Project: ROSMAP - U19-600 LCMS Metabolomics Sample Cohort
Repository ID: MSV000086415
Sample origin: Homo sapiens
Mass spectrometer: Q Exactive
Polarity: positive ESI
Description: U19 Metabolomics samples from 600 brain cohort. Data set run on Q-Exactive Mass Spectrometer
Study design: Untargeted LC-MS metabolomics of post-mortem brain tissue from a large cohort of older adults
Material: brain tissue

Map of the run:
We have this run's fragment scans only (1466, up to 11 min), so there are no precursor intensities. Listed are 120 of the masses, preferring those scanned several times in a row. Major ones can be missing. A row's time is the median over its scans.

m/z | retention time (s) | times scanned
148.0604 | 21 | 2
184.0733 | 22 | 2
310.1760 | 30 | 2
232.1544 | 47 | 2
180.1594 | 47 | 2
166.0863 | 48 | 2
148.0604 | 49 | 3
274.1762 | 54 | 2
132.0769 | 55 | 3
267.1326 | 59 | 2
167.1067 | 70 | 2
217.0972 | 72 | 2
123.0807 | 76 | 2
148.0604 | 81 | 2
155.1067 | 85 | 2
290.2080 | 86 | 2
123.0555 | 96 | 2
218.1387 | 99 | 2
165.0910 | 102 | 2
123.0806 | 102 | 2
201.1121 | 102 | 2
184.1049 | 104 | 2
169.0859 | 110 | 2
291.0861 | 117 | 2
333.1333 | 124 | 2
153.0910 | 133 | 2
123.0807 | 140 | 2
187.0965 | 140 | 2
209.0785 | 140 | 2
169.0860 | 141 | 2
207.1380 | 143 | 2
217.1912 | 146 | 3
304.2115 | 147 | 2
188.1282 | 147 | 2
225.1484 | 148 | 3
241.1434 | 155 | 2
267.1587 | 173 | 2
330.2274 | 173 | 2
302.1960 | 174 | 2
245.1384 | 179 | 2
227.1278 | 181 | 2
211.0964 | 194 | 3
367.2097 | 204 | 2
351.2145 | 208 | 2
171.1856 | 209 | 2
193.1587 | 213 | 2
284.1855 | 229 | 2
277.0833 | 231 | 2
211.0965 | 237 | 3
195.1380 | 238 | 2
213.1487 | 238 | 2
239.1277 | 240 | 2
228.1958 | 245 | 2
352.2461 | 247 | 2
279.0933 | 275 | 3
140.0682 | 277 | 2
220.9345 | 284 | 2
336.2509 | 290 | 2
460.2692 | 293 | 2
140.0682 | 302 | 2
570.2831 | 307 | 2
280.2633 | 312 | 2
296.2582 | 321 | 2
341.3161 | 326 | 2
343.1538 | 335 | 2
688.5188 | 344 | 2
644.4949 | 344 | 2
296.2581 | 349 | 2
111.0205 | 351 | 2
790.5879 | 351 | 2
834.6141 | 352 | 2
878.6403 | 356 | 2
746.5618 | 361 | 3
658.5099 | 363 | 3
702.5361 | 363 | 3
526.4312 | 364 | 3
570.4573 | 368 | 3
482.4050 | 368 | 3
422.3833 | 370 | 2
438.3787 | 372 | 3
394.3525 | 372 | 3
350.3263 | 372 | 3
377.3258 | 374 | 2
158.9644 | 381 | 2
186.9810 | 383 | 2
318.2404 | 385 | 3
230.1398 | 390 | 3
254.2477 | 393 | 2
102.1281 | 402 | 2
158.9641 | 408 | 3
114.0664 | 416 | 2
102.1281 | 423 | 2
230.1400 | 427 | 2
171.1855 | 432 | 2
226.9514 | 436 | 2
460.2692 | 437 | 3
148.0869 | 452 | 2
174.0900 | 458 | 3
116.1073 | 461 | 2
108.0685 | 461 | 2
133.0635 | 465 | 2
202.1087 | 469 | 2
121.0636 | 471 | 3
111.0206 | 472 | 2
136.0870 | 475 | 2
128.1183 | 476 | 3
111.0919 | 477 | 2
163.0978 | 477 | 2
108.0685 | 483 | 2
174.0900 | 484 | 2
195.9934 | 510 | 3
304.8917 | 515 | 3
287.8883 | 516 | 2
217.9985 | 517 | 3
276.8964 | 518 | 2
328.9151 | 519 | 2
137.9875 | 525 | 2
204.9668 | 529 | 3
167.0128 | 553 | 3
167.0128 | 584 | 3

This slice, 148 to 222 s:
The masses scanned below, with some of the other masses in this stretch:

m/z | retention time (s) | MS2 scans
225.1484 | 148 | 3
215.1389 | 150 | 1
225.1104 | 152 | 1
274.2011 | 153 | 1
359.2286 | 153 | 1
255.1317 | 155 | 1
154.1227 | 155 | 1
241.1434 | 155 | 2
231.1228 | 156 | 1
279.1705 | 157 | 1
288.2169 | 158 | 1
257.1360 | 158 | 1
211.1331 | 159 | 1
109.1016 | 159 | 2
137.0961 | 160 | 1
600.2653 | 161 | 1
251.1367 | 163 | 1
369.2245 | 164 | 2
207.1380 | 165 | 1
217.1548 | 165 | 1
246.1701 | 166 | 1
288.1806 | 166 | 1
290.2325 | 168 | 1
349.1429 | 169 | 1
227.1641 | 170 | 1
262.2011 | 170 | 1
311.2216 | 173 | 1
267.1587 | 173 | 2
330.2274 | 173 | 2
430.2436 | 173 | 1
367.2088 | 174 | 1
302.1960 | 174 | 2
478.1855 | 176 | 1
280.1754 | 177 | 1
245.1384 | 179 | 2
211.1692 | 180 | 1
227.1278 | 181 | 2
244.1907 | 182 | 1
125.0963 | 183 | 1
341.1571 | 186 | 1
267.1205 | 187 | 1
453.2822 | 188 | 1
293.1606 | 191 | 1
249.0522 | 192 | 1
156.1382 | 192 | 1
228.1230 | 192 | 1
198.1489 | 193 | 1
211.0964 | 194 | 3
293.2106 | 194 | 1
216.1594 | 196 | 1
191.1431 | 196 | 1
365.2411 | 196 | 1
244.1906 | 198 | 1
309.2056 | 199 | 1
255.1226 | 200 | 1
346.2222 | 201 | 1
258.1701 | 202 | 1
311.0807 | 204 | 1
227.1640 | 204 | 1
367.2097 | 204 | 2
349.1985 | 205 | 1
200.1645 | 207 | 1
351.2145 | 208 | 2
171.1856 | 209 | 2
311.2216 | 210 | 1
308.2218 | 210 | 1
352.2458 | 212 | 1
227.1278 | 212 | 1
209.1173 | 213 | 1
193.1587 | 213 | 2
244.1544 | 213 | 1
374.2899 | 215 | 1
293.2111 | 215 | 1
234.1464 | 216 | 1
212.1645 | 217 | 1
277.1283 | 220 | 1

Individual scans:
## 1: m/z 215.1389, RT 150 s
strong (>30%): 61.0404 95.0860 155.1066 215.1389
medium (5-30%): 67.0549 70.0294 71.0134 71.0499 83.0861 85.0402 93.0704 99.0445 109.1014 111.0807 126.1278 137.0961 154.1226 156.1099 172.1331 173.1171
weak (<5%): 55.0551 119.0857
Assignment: Composition C10H19N2O3+; not identified further. Possibly formed in the source.
Peaks: 215.1389 = precursor | 173.1171 = C9H17O3+ | 172.1331 = C9H18NO2+ | 155.1066 = C9H15O2+ | 154.1226 = C9H16NO+ | 137.0961 = C9H13O+ | 126.1278 = C8H16N+ | 119.0857 = C9H11+ | 111.0807 = C7H11O+ | 109.1014 = C8H13+ | 99.0445 = C5H7O2+ | 95.0860 = C7H11+ | 93.0704 = C7H9+ | 85.0402 = C3H5N2O+ | 83.0861 = C6H11+ | 71.0499 = C4H7O+ | 71.0134 = C3H3O2+ | 70.0294 = C3H4NO+ | 67.0549 = C5H7+ | 55.0551 = C4H7+

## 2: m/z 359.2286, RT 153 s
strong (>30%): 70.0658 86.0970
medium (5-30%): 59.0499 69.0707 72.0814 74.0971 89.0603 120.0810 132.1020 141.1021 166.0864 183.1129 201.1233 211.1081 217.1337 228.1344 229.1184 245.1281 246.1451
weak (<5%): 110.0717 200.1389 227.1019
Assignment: [M+H]+ of C16H30N4O5; a weak lead is Asn-Leu-Ile, CCC(C)C(NC(=O)C(CC(C)C)NC(=O)C(N)CC(N)=O)C(=O)O or something close to it.
Peaks: 246.1451 = C10H20N3O4+ | 245.1281 = C14H17N2O2+ | 229.1184 = C10H17N2O4+ | 228.1344 = C10H18N3O3+ | 217.1337 = C13H17N2O+ | 211.1081 = C10H15N2O3+ | 201.1233 = C9H17N2O3+ | 200.1389 = C9H18N3O2+ | 183.1129 = C9H15N2O2+ | 166.0864 = C9H12NO2+ | 141.1021 = C7H13N2O+ | 132.1020 = C6H14NO2+ | 120.0810 = C8H10N+ | 110.0717 = C5H8N3+ | 89.0603 = C4H9O2+ | 86.0970 = C5H12N+ | 74.0971 = C4H12N+ | 72.0814 = C4H10N+ | 70.0658 = C4H8N+ | 69.0707 = C5H9+ | 59.0499 = C3H7O+

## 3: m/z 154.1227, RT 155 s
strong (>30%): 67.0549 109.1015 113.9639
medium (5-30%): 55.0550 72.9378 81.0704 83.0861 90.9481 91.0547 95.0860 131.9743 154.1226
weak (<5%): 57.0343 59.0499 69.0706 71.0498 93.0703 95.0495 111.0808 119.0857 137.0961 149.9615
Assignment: Composition C9H16NO+; not identified further.
Peaks: 154.1226 = precursor | 111.0808 = C7H11O+ | 109.1015 = C8H13+ | 95.0860 = C7H11+ | 91.0547 = C7H7+ | 83.0861 = C6H11+ | 81.0704 = C6H9+ | 67.0549 = C5H7+ | 55.0550 = C4H7+

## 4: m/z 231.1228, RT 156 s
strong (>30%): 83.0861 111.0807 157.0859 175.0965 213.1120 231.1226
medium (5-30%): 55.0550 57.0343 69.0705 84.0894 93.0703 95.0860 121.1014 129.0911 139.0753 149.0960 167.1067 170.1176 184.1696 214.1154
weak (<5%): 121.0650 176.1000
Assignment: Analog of Suberyl glycine (O=C(O)CCCCCCC(=O)NCC(=O)O); mass difference -0.9952, +CH -N. So [M+H]+ of C11H18O5. Treat the relationship as a lead only.
Peaks: 231.1226 = precursor | 213.1120 = C11H17O4+ | 175.0965 = C8H15O4+ | 167.1067 = C10H15O2+ | 157.0859 = C8H13O3+ | 149.0960 = C10H13O+ | 139.0753 = C8H11O2+ | 129.0911 = C7H13O2+ | 121.0650 = C8H9O+ | 111.0807 = C7H11O+ | 95.0860 = C7H11+ | 93.0703 = C7H9+ | 83.0861 = C6H11+ | 69.0705 = C5H9+ | 55.0550 = C4H7+

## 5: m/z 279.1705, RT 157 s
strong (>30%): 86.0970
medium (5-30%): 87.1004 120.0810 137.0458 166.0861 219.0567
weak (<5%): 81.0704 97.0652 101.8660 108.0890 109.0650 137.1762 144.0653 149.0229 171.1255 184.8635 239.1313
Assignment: Likely formula C15H22N2O3 ([M+H]+, ion C15H23N2O3+).
Peaks: 166.0861 = C9H12NO2+ | 120.0810 = C8H10N+ | 86.0970 = C5H12N+
Structure candidates for C15H22N2O3 [M+H]+, most likely first: H-Ile-Phe, CCC(C)C(N)C(=O)NC(Cc1ccccc1)C(=O)O, p=0.21 | H-Leu-Phe-OH, CC(C)CC(N)C(=O)NC(Cc1ccccc1)C(=O)O, p=0.08 | other, p=0.71

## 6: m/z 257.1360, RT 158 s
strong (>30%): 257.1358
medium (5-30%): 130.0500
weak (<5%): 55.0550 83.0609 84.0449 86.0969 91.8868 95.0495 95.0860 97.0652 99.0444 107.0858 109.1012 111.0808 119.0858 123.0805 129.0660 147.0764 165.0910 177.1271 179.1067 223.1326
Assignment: Small ions: 119.0858 C9H11+, 107.0858 C8H11+, 95.0860 C7H11+, 86.0969 C5H12N+, 84.0449 C4H6NO+, 83.0609 C4H7N2+. Possible markers: 86.0969 (leucine or isoleucine immonium), 84.0449 (glutamate or glutamine fragment).

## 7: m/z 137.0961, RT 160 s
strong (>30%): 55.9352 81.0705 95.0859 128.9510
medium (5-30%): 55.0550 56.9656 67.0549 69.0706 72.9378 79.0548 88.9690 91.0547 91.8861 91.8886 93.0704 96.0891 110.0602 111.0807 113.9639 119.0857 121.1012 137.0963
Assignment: Likely formula C9H12O ([M+H]+, ion C9H13O+).
Peaks: 137.0963 = precursor | 119.0857 = C9H11+ | 111.0807 = C7H11O+ | 95.0859 = C7H11+ | 93.0704 = C7H9+ | 91.0547 = C7H7+ | 81.0705 = C6H9+ | 79.0548 = C6H7+ | 69.0706 = C5H9+ | 67.0549 = C5H7+ | 55.0550 = C4H7+

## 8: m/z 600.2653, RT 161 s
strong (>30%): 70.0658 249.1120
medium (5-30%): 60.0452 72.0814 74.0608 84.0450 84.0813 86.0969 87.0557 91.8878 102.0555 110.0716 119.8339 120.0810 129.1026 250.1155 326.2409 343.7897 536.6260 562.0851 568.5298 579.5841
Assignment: Composition C28H42NO13+; not identified further. Likely class: Lignan glycosides.
Peaks: 249.1120 = C14H17O4+

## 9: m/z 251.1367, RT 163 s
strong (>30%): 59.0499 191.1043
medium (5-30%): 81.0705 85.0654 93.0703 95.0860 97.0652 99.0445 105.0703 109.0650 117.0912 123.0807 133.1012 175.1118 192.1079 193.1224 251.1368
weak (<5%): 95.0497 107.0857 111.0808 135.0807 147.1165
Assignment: Small ions: 123.0807 C8H11O+, 117.0912 C6H13O2+, 109.0650 C7H9O+, 99.0445 C5H7O2+, 97.0652 C6H9O+, 95.0860 C7H11+, 93.0703 C7H9+, 85.0654 C5H9O+, 81.0705 C6H9+.

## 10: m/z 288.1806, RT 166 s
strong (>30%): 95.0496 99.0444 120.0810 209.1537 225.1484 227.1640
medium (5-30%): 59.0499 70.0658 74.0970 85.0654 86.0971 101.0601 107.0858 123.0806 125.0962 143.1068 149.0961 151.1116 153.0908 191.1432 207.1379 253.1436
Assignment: Composition C14H26NO5+; not identified further.
Peaks: 253.1436 = C14H21O4+ | 227.1640 = C13H23O3+ | 225.1484 = C13H21O3+ | 209.1537 = C13H21O2+ | 207.1379 = C13H19O2+ | 191.1432 = C13H19O+ | 153.0908 = C9H13O2+ | 151.1116 = C10H15O+ | 149.0961 = C10H13O+ | 143.1068 = C8H15O2+ | 125.0962 = C8H13O+ | 123.0806 = C8H11O+ | 120.0810 = C8H10N+ | 107.0858 = C8H11+ | 101.0601 = C5H9O2+ | 99.0444 = C5H7O2+ | 95.0496 = C6H7O+ | 86.0971 = C5H12N+ | 85.0654 = C5H9O+ | 74.0970 = C4H12N+ | 70.0658 = C4H8N+ | 59.0499 = C3H7O+

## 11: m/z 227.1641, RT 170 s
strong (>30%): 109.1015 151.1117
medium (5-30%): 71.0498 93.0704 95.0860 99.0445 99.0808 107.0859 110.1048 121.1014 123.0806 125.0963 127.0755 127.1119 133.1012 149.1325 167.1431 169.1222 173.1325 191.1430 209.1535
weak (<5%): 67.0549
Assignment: Level 3: related to the [M+H]+ ion of 6-[(2Z)-pent-2-en-1-yl]oxan-2-one, CCC=CCC1CCCC(=O)O1, with +C3H6O (+58.0419 Da). Ion C13H23O3+, neutral C13H22O3. The formula is firmer than the structure.
Peaks: 209.1535 = C13H21O2+ | 191.1430 = C13H19O+ | 169.1222 = C10H17O2+ | 167.1431 = C11H19O+ | 151.1117 = C10H15O+ | 133.1012 = C10H13+ | 127.1119 = C8H15O+ | 127.0755 = C7H11O2+ | 125.0963 = C8H13O+ | 123.0806 = C8H11O+ | 109.1015 = C8H13+ | 107.0859 = C8H11+ | 99.0445 = C5H7O2+ | 95.0860 = C7H11+ | 93.0704 = C7H9+ | 71.0498 = C4H7O+ | 67.0549 = C5H7+

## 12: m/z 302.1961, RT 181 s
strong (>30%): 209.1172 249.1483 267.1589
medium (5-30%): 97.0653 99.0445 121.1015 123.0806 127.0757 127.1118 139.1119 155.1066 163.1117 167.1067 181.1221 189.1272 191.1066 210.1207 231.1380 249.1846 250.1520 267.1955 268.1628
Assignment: Likely formula C15H24O5 ([M+NH4]+, ion C15H28NO5+).
Peaks: 267.1589 = C15H23O4+ | 249.1483 = C15H21O3+ | 231.1380 = C15H19O2+ | 209.1172 = C12H17O3+ | 191.1066 = C12H15O2+ | 189.1272 = C13H17O+ | 181.1221 = C11H17O2+ | 167.1067 = C10H15O2+ | 163.1117 = C11H15O+ | 155.1066 = C9H15O2+ | 139.1119 = C9H15O+ | 127.1118 = C8H15O+ | 127.0757 = C7H11O2+ | 123.0806 = C8H11O+ | 121.1015 = C9H13+ | 99.0445 = C5H7O2+ | 97.0653 = C6H9O+

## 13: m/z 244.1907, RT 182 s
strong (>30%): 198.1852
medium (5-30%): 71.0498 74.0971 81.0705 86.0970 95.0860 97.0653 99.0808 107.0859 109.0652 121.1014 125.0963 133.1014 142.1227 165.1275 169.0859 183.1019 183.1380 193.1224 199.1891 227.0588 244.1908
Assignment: Composition C13H26NO3+; not identified further.
Peaks: 244.1908 = precursor | 198.1852 = C12H24NO+ | 183.1380 = C11H19O2+ | 165.1275 = C11H17O+ | 142.1227 = C8H16NO+ | 133.1014 = C10H13+ | 125.0963 = C8H13O+ | 121.1014 = C9H13+ | 109.0652 = C7H9O+ | 107.0859 = C8H11+ | 99.0808 = C6H11O+ | 97.0653 = C6H9O+ | 95.0860 = C7H11+ | 86.0970 = C5H12N+ | 81.0705 = C6H9+ | 74.0971 = C4H12N+ | 71.0498 = C4H7O+

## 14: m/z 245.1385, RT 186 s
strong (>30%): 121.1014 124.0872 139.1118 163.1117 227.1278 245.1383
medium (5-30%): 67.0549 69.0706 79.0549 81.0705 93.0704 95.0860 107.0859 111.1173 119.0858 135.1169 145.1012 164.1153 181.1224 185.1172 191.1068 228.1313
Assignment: Likely formula C12H20O5 ([M+H]+, ion C12H21O5+).
Peaks: 245.1383 = precursor | 227.1278 = C12H19O4+ | 191.1068 = C12H15O2+ | 185.1172 = C10H17O3+ | 181.1224 = C11H17O2+ | 163.1117 = C11H15O+ | 145.1012 = C11H13+ | 139.1118 = C9H15O+ | 135.1169 = C10H15+ | 121.1014 = C9H13+ | 119.0858 = C9H11+ | 111.1173 = C8H15+ | 107.0859 = C8H11+ | 95.0860 = C7H11+ | 93.0704 = C7H9+ | 81.0705 = C6H9+ | 79.0549 = C6H7+ | 69.0706 = C5H9+ | 67.0549 = C5H7+
Structure candidates for C12H20O5 [M+H]+, most likely first: Pandangolide 1a, CC1CCCCCC(O)C(=O)C(O)CC(=O)O1, p=0.09 | 6-[5-(carboxymethyl)oxolan-2-yl]hexanoic acid, O=C(O)CCCCCC1CCC(CC(=O)O)O1, p=0.05 | O=C(O)CCCCCCCC1OC(=O)CC1O, p=0.03 | other, p=0.83

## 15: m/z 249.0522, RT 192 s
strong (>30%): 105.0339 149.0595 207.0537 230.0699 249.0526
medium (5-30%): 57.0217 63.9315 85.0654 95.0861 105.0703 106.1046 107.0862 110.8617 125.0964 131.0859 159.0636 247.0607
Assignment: Likely formula C11H14O4 ([M+K]+, ion C11H14KO4+). Likely class: Benzene and substituted derivatives. Another ion of the same compound would help confirm this.
Peaks: 249.0526 = precursor | 149.0595 = C9H9O2+ | 131.0859 = C10H11+ | 125.0964 = C8H13O+ | 107.0862 = C8H11+ | 105.0703 = C8H9+ | 105.0339 = C7H5O+ | 95.0861 = C7H11+ | 85.0654 = C5H9O+

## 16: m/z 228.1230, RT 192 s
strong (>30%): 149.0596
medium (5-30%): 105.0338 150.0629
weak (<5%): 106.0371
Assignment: Elutes with scan 15, and together they fit one molecule, C11H14O4, as [M+K]+ there and [M+NH4]+ here. [M+NH4]+ of C11H14O4, probably 2-(2-Hydroxyethoxy)ethyl benzoate, O=C(OCCOCCO)c1ccccc1.
Peaks: 149.0596 = C9H9O2+ | 105.0338 = C7H5O+ benzoyl
Structure candidates for C11H14O4 [M+NH4]+, most likely first: 2-(2-Hydroxyethoxy)ethyl benzoate, O=C(OCCOCCO)c1ccccc1, p=0.82 | other, p=0.18

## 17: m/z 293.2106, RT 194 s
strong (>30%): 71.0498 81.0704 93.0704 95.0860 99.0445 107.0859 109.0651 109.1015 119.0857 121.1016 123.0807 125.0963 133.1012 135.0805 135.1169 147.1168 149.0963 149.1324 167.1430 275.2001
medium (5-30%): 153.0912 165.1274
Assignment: Composition C18H29O3+; not identified further.
Peaks: 167.1430 = C11H19O+ | 165.1274 = C11H17O+ | 153.0912 = C9H13O2+ | 149.1324 = C11H17+ | 149.0963 = C10H13O+ | 147.1168 = C11H15+ | 135.1169 = C10H15+ | 135.0805 = C9H11O+ | 133.1012 = C10H13+ | 125.0963 = C8H13O+ | 123.0807 = C8H11O+ | 121.1016 = C9H13+ | 119.0857 = C9H11+ | 109.1015 = C8H13+ | 109.0651 = C7H9O+ | 107.0859 = C8H11+ | 99.0445 = C5H7O2+ | 95.0860 = C7H11+ | 93.0704 = C7H9+ | 81.0704 = C6H9+ | 71.0498 = C4H7O+

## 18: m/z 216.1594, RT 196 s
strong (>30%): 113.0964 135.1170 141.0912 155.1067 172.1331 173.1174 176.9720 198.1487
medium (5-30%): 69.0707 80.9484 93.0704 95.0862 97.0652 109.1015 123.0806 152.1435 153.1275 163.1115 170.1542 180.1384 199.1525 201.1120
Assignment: Composition C11H22NO3+; not identified further.
Peaks: 198.1487 = C11H20NO2+ | 180.1384 = C11H18NO+ | 173.1174 = C9H17O3+ | 172.1331 = C9H18NO2+ | 170.1542 = C10H20NO+ | 163.1115 = C11H15O+ | 155.1067 = C9H15O2+ | 153.1275 = C10H17O+ | 152.1435 = C10H18N+ | 141.0912 = C8H13O2+ | 135.1170 = C10H15+ | 123.0806 = C8H11O+ | 113.0964 = C7H13O+ | 109.1015 = C8H13+ | 97.0652 = C6H9O+ | 95.0862 = C7H11+ | 93.0704 = C7H9+ | 69.0707 = C5H9+

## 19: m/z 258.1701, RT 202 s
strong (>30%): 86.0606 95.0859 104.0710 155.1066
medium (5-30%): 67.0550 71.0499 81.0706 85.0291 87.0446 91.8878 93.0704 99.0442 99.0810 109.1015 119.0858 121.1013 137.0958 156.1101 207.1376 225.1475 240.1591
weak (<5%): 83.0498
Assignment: Likely formula C13H23NO4 ([M+H]+, ion C13H24NO4+).
Peaks: 240.1591 = C13H22NO3+ | 155.1066 = C9H15O2+ | 137.0958 = C9H13O+ | 121.1013 = C9H13+ | 119.0858 = C9H11+ | 109.1015 = C8H13+ | 104.0710 = C4H10NO2+ | 99.0810 = C6H11O+ | 99.0442 = C5H7O2+ | 95.0859 = C7H11+ | 93.0704 = C7H9+ | 87.0446 = C4H7O2+ | 86.0606 = C4H8NO+ | 85.0291 = C4H5O2+ | 83.0498 = C5H7O+ | 81.0706 = C6H9+ | 71.0499 = C4H7O+ | 67.0550 = C5H7+

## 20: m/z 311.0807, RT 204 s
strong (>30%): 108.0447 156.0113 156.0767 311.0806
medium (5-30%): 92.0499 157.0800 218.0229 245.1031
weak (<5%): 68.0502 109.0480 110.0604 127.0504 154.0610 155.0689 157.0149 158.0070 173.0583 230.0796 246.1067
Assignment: Putatively Sulfadimethoxine (C12H14N4O4S, [M+H]+): COc1cc(NS(=O)(=O)c2ccc(N)cc2)nc(OC)n1 The isomer Sulfadoxine (COc1ncnc(NS(=O)(=O)c2ccc(N)cc2)c1OC) fits about as well.
Peaks: 311.0806 = precursor | 245.1031 = C12H13N4O2+ | 218.0229 = C6H8N3O4S+ | 156.0767 = C6H10N3O2+ | 156.0113 = C6H6NO2S+ | 154.0610 = C6H8N3O2+ | 127.0504 = C5H7N2O2+ | 110.0604 = C6H8NO+ | 108.0447 = C6H6NO+ | 92.0499 = C6H6N+

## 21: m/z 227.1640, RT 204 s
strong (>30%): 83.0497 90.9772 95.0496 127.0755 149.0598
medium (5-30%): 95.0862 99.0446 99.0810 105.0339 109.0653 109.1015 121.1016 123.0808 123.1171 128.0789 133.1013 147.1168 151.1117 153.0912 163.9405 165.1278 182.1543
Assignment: Likely formula C13H22O3 ([M+H]+, ion C13H23O3+).
Peaks: 165.1278 = C11H17O+ | 153.0912 = C9H13O2+ | 151.1117 = C10H15O+ | 147.1168 = C11H15+ | 133.1013 = C10H13+ | 127.0755 = C7H11O2+ | 123.1171 = C9H15+ | 123.0808 = C8H11O+ | 121.1016 = C9H13+ | 109.1015 = C8H13+ | 109.0653 = C7H9O+ | 105.0339 = C7H5O+ | 99.0810 = C6H11O+ | 99.0446 = C5H7O2+ | 95.0862 = C7H11+ | 95.0496 = C6H7O+ | 83.0497 = C5H7O+

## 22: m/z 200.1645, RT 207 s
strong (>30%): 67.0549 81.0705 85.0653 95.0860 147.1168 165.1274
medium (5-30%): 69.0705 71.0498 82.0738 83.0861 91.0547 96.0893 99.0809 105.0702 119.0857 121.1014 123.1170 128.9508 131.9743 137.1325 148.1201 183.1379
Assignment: Composition C11H22NO2+; not identified further.
Peaks: 183.1379 = C11H19O2+ | 165.1274 = C11H17O+ | 147.1168 = C11H15+ | 137.1325 = C10H17+ | 123.1170 = C9H15+ | 121.1014 = C9H13+ | 119.0857 = C9H11+ | 105.0702 = C8H9+ | 99.0809 = C6H11O+ | 95.0860 = C7H11+ | 91.0547 = C7H7+ | 85.0653 = C5H9O+ | 83.0861 = C6H11+ | 81.0705 = C6H9+ | 71.0498 = C4H7O+ | 69.0705 = C5H9+ | 67.0549 = C5H7+

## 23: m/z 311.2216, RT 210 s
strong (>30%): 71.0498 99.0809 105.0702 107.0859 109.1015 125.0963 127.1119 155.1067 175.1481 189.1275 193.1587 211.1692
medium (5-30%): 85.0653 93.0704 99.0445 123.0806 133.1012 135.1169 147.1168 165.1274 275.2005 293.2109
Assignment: Composition C18H31O4+; not identified further.
Peaks: 293.2109 = C18H29O3+ | 275.2005 = C18H27O2+ | 211.1692 = C13H23O2+ | 193.1587 = C13H21O+ | 175.1481 = C13H19+ | 165.1274 = C11H17O+ | 155.1067 = C9H15O2+ | 147.1168 = C11H15+ | 135.1169 = C10H15+ | 133.1012 = C10H13+ | 127.1119 = C8H15O+ | 125.0963 = C8H13O+ | 123.0806 = C8H11O+ | 109.1015 = C8H13+ | 107.0859 = C8H11+ | 105.0702 = C8H9+ | 99.0809 = C6H11O+ | 99.0445 = C5H7O2+ | 93.0704 = C7H9+ | 85.0653 = C5H9O+ | 71.0498 = C4H7O+

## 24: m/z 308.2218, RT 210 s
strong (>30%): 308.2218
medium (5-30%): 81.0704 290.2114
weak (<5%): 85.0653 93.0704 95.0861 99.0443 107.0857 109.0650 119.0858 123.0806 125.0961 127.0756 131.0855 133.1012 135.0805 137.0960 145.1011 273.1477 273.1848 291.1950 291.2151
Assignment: Composition C18H30NO3+; not identified further.
Peaks: 308.2218 = precursor | 290.2114 = C18H28NO2+ | 273.1848 = C18H25O2+ | 145.1011 = C11H13+ | 137.0960 = C9H13O+ | 135.0805 = C9H11O+ | 133.1012 = C10H13+ | 131.0855 = C10H11+ | 127.0756 = C7H11O2+ | 125.0961 = C8H13O+ | 123.0806 = C8H11O+ | 119.0858 = C9H11+ | 109.0650 = C7H9O+ | 107.0857 = C8H11+ | 99.0443 = C5H7O2+ | 95.0861 = C7H11+ | 93.0704 = C7H9+ | 85.0653 = C5H9O+ | 81.0704 = C6H9+

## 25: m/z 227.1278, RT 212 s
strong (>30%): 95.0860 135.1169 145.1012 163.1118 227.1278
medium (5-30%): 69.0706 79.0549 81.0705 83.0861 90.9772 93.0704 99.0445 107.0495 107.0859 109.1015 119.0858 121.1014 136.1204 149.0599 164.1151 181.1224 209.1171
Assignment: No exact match. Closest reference: Dodecanedioic acid, O=C(O)CCCCCCCCCCC(=O)O ([M+H]+ 231.1591), shifted by -4.0313 (-H4). That gives C12H18O4 ([M+H]+). The scaffold is a hypothesis.
Peaks: 227.1278 = precursor | 209.1171 = C12H17O3+ | 181.1224 = C11H17O2+ | 163.1118 = C11H15O+ | 145.1012 = C11H13+ | 135.1169 = C10H15+ | 121.1014 = C9H13+ | 119.0858 = C9H11+ | 109.1015 = C8H13+ | 107.0859 = C8H11+ | 107.0495 = C7H7O+ | 95.0860 = C7H11+ | 93.0704 = C7H9+ | 83.0861 = C6H11+ | 81.0705 = C6H9+ | 79.0549 = C6H7+ | 69.0706 = C5H9+

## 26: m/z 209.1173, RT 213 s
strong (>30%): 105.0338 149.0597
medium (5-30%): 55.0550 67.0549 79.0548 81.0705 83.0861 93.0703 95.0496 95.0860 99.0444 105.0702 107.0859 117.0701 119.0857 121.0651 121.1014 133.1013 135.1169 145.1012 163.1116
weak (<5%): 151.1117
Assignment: Elutes with scan 25, and the two masses fit one molecule, C12H18O4, as [M+H]+ there and [M+H-H2O]+ here. So this ion is probably C12H17O3+.
Peaks: 163.1116 = C11H15O+ | 151.1117 = C10H15O+ | 149.0597 = C9H9O2+ | 145.1012 = C11H13+ | 135.1169 = C10H15+ | 133.1013 = C10H13+ | 121.1014 = C9H13+ | 121.0651 = C8H9O+ | 119.0857 = C9H11+ | 117.0701 = C9H9+ | 107.0859 = C8H11+ | 105.0702 = C8H9+ | 105.0338 = C7H5O+ | 99.0444 = C5H7O2+ | 95.0860 = C7H11+ | 95.0496 = C6H7O+ | 93.0703 = C7H9+ | 83.0861 = C6H11+ | 81.0705 = C6H9+ | 79.0548 = C6H7+ | 67.0549 = C5H7+ | 55.0550 = C4H7+

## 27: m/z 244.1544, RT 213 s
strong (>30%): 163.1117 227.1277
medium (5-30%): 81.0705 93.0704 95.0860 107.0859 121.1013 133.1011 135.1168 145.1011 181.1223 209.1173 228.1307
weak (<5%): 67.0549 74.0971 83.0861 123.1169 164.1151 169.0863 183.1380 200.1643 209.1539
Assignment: Comes out with scan 25, and the two masses fit one molecule, C12H18O4, as [M+H]+ there and [M+NH4]+ here. That would make the ion C12H22NO4+.
Peaks: 227.1277 = C12H19O4+ | 209.1173 = C12H17O3+ | 200.1643 = C11H22NO2+ | 181.1223 = C11H17O2+ | 163.1117 = C11H15O+ | 145.1011 = C11H13+ | 135.1168 = C10H15+ | 133.1011 = C10H13+ | 121.1013 = C9H13+ | 107.0859 = C8H11+ | 95.0860 = C7H11+ | 93.0704 = C7H9+ | 81.0705 = C6H9+ | 67.0549 = C5H7+

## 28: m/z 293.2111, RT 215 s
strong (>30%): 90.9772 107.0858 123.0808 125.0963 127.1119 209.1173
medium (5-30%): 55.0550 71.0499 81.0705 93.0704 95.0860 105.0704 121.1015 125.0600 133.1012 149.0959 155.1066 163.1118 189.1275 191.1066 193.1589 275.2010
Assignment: Composition C18H29O3+; not identified further.
Peaks: 275.2010 = C18H27O2+ | 209.1173 = C12H17O3+ | 193.1589 = C13H21O+ | 191.1066 = C12H15O2+ | 189.1275 = C13H17O+ | 163.1118 = C11H15O+ | 155.1066 = C9H15O2+ | 149.0959 = C10H13O+ | 133.1012 = C10H13+ | 127.1119 = C8H15O+ | 125.0963 = C8H13O+ | 125.0600 = C7H9O2+ | 123.0808 = C8H11O+ | 121.1015 = C9H13+ | 107.0858 = C8H11+ | 105.0704 = C8H9+ | 95.0860 = C7H11+ | 93.0704 = C7H9+ | 81.0705 = C6H9+ | 71.0499 = C4H7O+ | 55.0550 = C4H7+

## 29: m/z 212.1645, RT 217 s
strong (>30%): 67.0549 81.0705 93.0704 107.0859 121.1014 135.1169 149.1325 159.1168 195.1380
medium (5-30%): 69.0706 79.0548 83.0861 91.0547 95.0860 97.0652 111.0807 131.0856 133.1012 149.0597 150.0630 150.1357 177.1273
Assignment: Composition C12H22NO2+; not identified further.
Peaks: 195.1380 = C12H19O2+ | 177.1273 = C12H17O+ | 159.1168 = C12H15+ | 149.1325 = C11H17+ | 135.1169 = C10H15+ | 133.1012 = C10H13+ | 131.0856 = C10H11+ | 121.1014 = C9H13+ | 111.0807 = C7H11O+ | 107.0859 = C8H11+ | 97.0652 = C6H9O+ | 95.0860 = C7H11+ | 93.0704 = C7H9+ | 91.0547 = C7H7+ | 83.0861 = C6H11+ | 81.0705 = C6H9+ | 79.0548 = C6H7+ | 69.0706 = C5H9+ | 67.0549 = C5H7+

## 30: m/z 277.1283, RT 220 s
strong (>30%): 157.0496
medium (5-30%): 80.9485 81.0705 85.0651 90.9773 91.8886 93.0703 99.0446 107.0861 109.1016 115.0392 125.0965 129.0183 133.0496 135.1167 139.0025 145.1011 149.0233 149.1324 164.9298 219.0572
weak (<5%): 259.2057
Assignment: Best structure, with high confidence: Triethyl citrate, CCOC(=O)CC(O)(CC(=O)OCC)C(=O)OCC (C12H20O7, [M+H]+).
Peaks: 157.0496 = C7H9O4+ | 149.0233 = C8H5O3+ | 145.1011 = C11H13+ | 135.1167 = C10H15+ | 133.0496 = C5H9O4+ | 129.0183 = C5H5O4+ | 125.0965 = C8H13O+ | 115.0392 = C5H7O3+ | 109.1016 = C8H13+ | 107.0861 = C8H11+ | 99.0446 = C5H7O2+ | 93.0703 = C7H9+ | 85.0651 = C5H9O+ | 81.0705 = C6H9+
Structure candidates for C12H20O7 [M+H]+, most likely first: Triethyl citrate, CCOC(=O)CC(O)(CC(=O)OCC)C(=O)OCC, p=0.91 | other, p=0.09

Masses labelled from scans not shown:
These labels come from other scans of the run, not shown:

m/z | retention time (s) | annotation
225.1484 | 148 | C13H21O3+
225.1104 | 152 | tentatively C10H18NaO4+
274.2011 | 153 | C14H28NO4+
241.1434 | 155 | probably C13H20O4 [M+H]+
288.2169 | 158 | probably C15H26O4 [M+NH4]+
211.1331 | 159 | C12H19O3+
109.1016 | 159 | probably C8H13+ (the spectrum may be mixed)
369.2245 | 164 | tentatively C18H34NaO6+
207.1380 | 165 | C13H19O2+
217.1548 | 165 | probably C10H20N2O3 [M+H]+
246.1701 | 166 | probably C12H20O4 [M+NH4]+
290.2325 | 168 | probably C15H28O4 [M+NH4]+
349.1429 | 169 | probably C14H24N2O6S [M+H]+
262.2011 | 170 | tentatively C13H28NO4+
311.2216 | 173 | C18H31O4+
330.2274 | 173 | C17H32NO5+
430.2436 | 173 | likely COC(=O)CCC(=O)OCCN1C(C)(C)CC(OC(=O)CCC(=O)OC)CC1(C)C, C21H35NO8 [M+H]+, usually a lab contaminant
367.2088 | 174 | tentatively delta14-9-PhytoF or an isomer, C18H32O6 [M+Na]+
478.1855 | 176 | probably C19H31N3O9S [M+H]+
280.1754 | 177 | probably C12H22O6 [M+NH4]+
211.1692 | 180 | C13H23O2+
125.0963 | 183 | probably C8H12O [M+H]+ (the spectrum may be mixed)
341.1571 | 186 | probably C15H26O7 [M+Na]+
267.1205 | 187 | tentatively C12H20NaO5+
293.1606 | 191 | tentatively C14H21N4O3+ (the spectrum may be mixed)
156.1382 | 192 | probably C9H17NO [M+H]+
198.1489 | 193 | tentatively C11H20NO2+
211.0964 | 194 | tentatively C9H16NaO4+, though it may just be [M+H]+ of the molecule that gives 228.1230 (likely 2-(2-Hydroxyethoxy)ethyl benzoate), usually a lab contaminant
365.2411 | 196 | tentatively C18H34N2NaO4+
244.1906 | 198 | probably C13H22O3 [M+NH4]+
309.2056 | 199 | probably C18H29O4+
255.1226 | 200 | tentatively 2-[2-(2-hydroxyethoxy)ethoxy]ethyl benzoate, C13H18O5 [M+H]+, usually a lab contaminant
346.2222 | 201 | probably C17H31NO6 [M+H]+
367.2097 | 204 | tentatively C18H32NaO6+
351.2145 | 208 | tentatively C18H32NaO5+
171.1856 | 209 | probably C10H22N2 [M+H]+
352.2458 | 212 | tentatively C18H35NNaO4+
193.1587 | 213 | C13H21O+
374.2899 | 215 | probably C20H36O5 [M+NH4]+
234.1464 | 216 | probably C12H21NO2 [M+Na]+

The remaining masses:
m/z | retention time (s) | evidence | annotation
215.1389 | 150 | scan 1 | C10H19N2O3+
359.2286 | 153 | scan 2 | tentatively Asn-Leu-Ile or an isomer, C16H30N4O5 [M+H]+
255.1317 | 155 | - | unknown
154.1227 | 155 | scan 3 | C9H16NO+
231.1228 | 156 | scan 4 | probably C11H18O5 [M+H]+
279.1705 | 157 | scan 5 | probably C15H22N2O3 [M+H]+
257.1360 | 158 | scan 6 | unknown
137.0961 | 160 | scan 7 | probably C9H12O [M+H]+
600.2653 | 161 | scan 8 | C28H42NO13+
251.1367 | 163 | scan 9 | unknown
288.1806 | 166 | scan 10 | C14H26NO5+
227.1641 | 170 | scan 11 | probably C13H22O3 [M+H]+
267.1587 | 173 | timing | probably [M+H-H2O]+ of the molecule that gives 302.1960 (C15H24O5)
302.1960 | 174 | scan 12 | probably C15H24O5 [M+NH4]+
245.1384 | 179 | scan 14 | probably C12H20O5 [M+H]+
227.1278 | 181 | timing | probably [M+H-2H2O]+ of the molecule that gives 280.1754 (C12H22O6)
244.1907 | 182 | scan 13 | C13H26NO3+
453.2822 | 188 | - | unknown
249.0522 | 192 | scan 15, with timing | probably [M+K]+ of the molecule that gives 228.1230 (likely 2-(2-Hydroxyethoxy)ethyl benzoate), usually a lab contaminant
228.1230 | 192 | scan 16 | likely 2-(2-Hydroxyethoxy)ethyl benzoate, C11H14O4 [M+NH4]+, usually a lab contaminant
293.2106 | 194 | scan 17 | C18H29O3+
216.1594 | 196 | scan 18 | C11H22NO3+
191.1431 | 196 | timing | probably [M+H-2H2O]+ of the molecule that gives 244.1906 (C13H22O3)
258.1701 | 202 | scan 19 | probably C13H23NO4 [M+H]+
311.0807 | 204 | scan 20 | putatively Sulfadimethoxine or an isomer, C12H14N4O4S [M+H]+, often an added standard
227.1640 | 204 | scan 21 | probably C13H22O3 [M+H]+
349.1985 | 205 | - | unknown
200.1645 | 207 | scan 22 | C11H22NO2+
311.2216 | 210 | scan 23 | C18H31O4+
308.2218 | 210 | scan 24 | C18H30NO3+
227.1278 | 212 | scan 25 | probably C12H18O4 [M+H]+
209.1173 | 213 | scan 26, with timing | probably [M+H-H2O]+ of the molecule that gives 227.1278 (C12H18O4)
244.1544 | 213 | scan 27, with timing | probably [M+NH4]+ of the molecule that gives 227.1278 (C12H18O4)
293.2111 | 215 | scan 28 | C18H29O3+
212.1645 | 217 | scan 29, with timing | probably [M+H]+ of the molecule that gives 234.1464 (C12H21NO2)
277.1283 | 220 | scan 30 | Triethyl citrate, C12H20O7 [M+H]+, usually a lab contaminant

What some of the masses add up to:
- At 174 s, 2 masses probably come from one molecule, C15H24O5: 302.1960 [M+NH4]+ and 267.1587 [M+H-H2O]+.
- At 177 s, 2 masses probably come from one molecule, C12H22O6: 280.1754 [M+NH4]+ and 227.1278 [M+H-2H2O]+.
- At 192 s, 2 masses probably come from one molecule, likely 2-(2-Hydroxyethoxy)ethyl benzoate (C11H14O4), usually a lab contaminant: 228.1230 [M+NH4]+ and 249.0522 [M+K]+.
- At 198 s, 2 masses probably come from one molecule, C13H22O3: 244.1906 [M+NH4]+ and 191.1431 [M+H-2H2O]+.
- At 212 s, 3 masses probably come from one molecule, C12H18O4: 227.1278 [M+H]+, 244.1544 [M+NH4]+ and 209.1173 [M+H-H2O]+.
- At 216 s, 2 masses probably come from one molecule, C12H21NO2: 234.1464 [M+Na]+ and 212.1645 [M+H]+.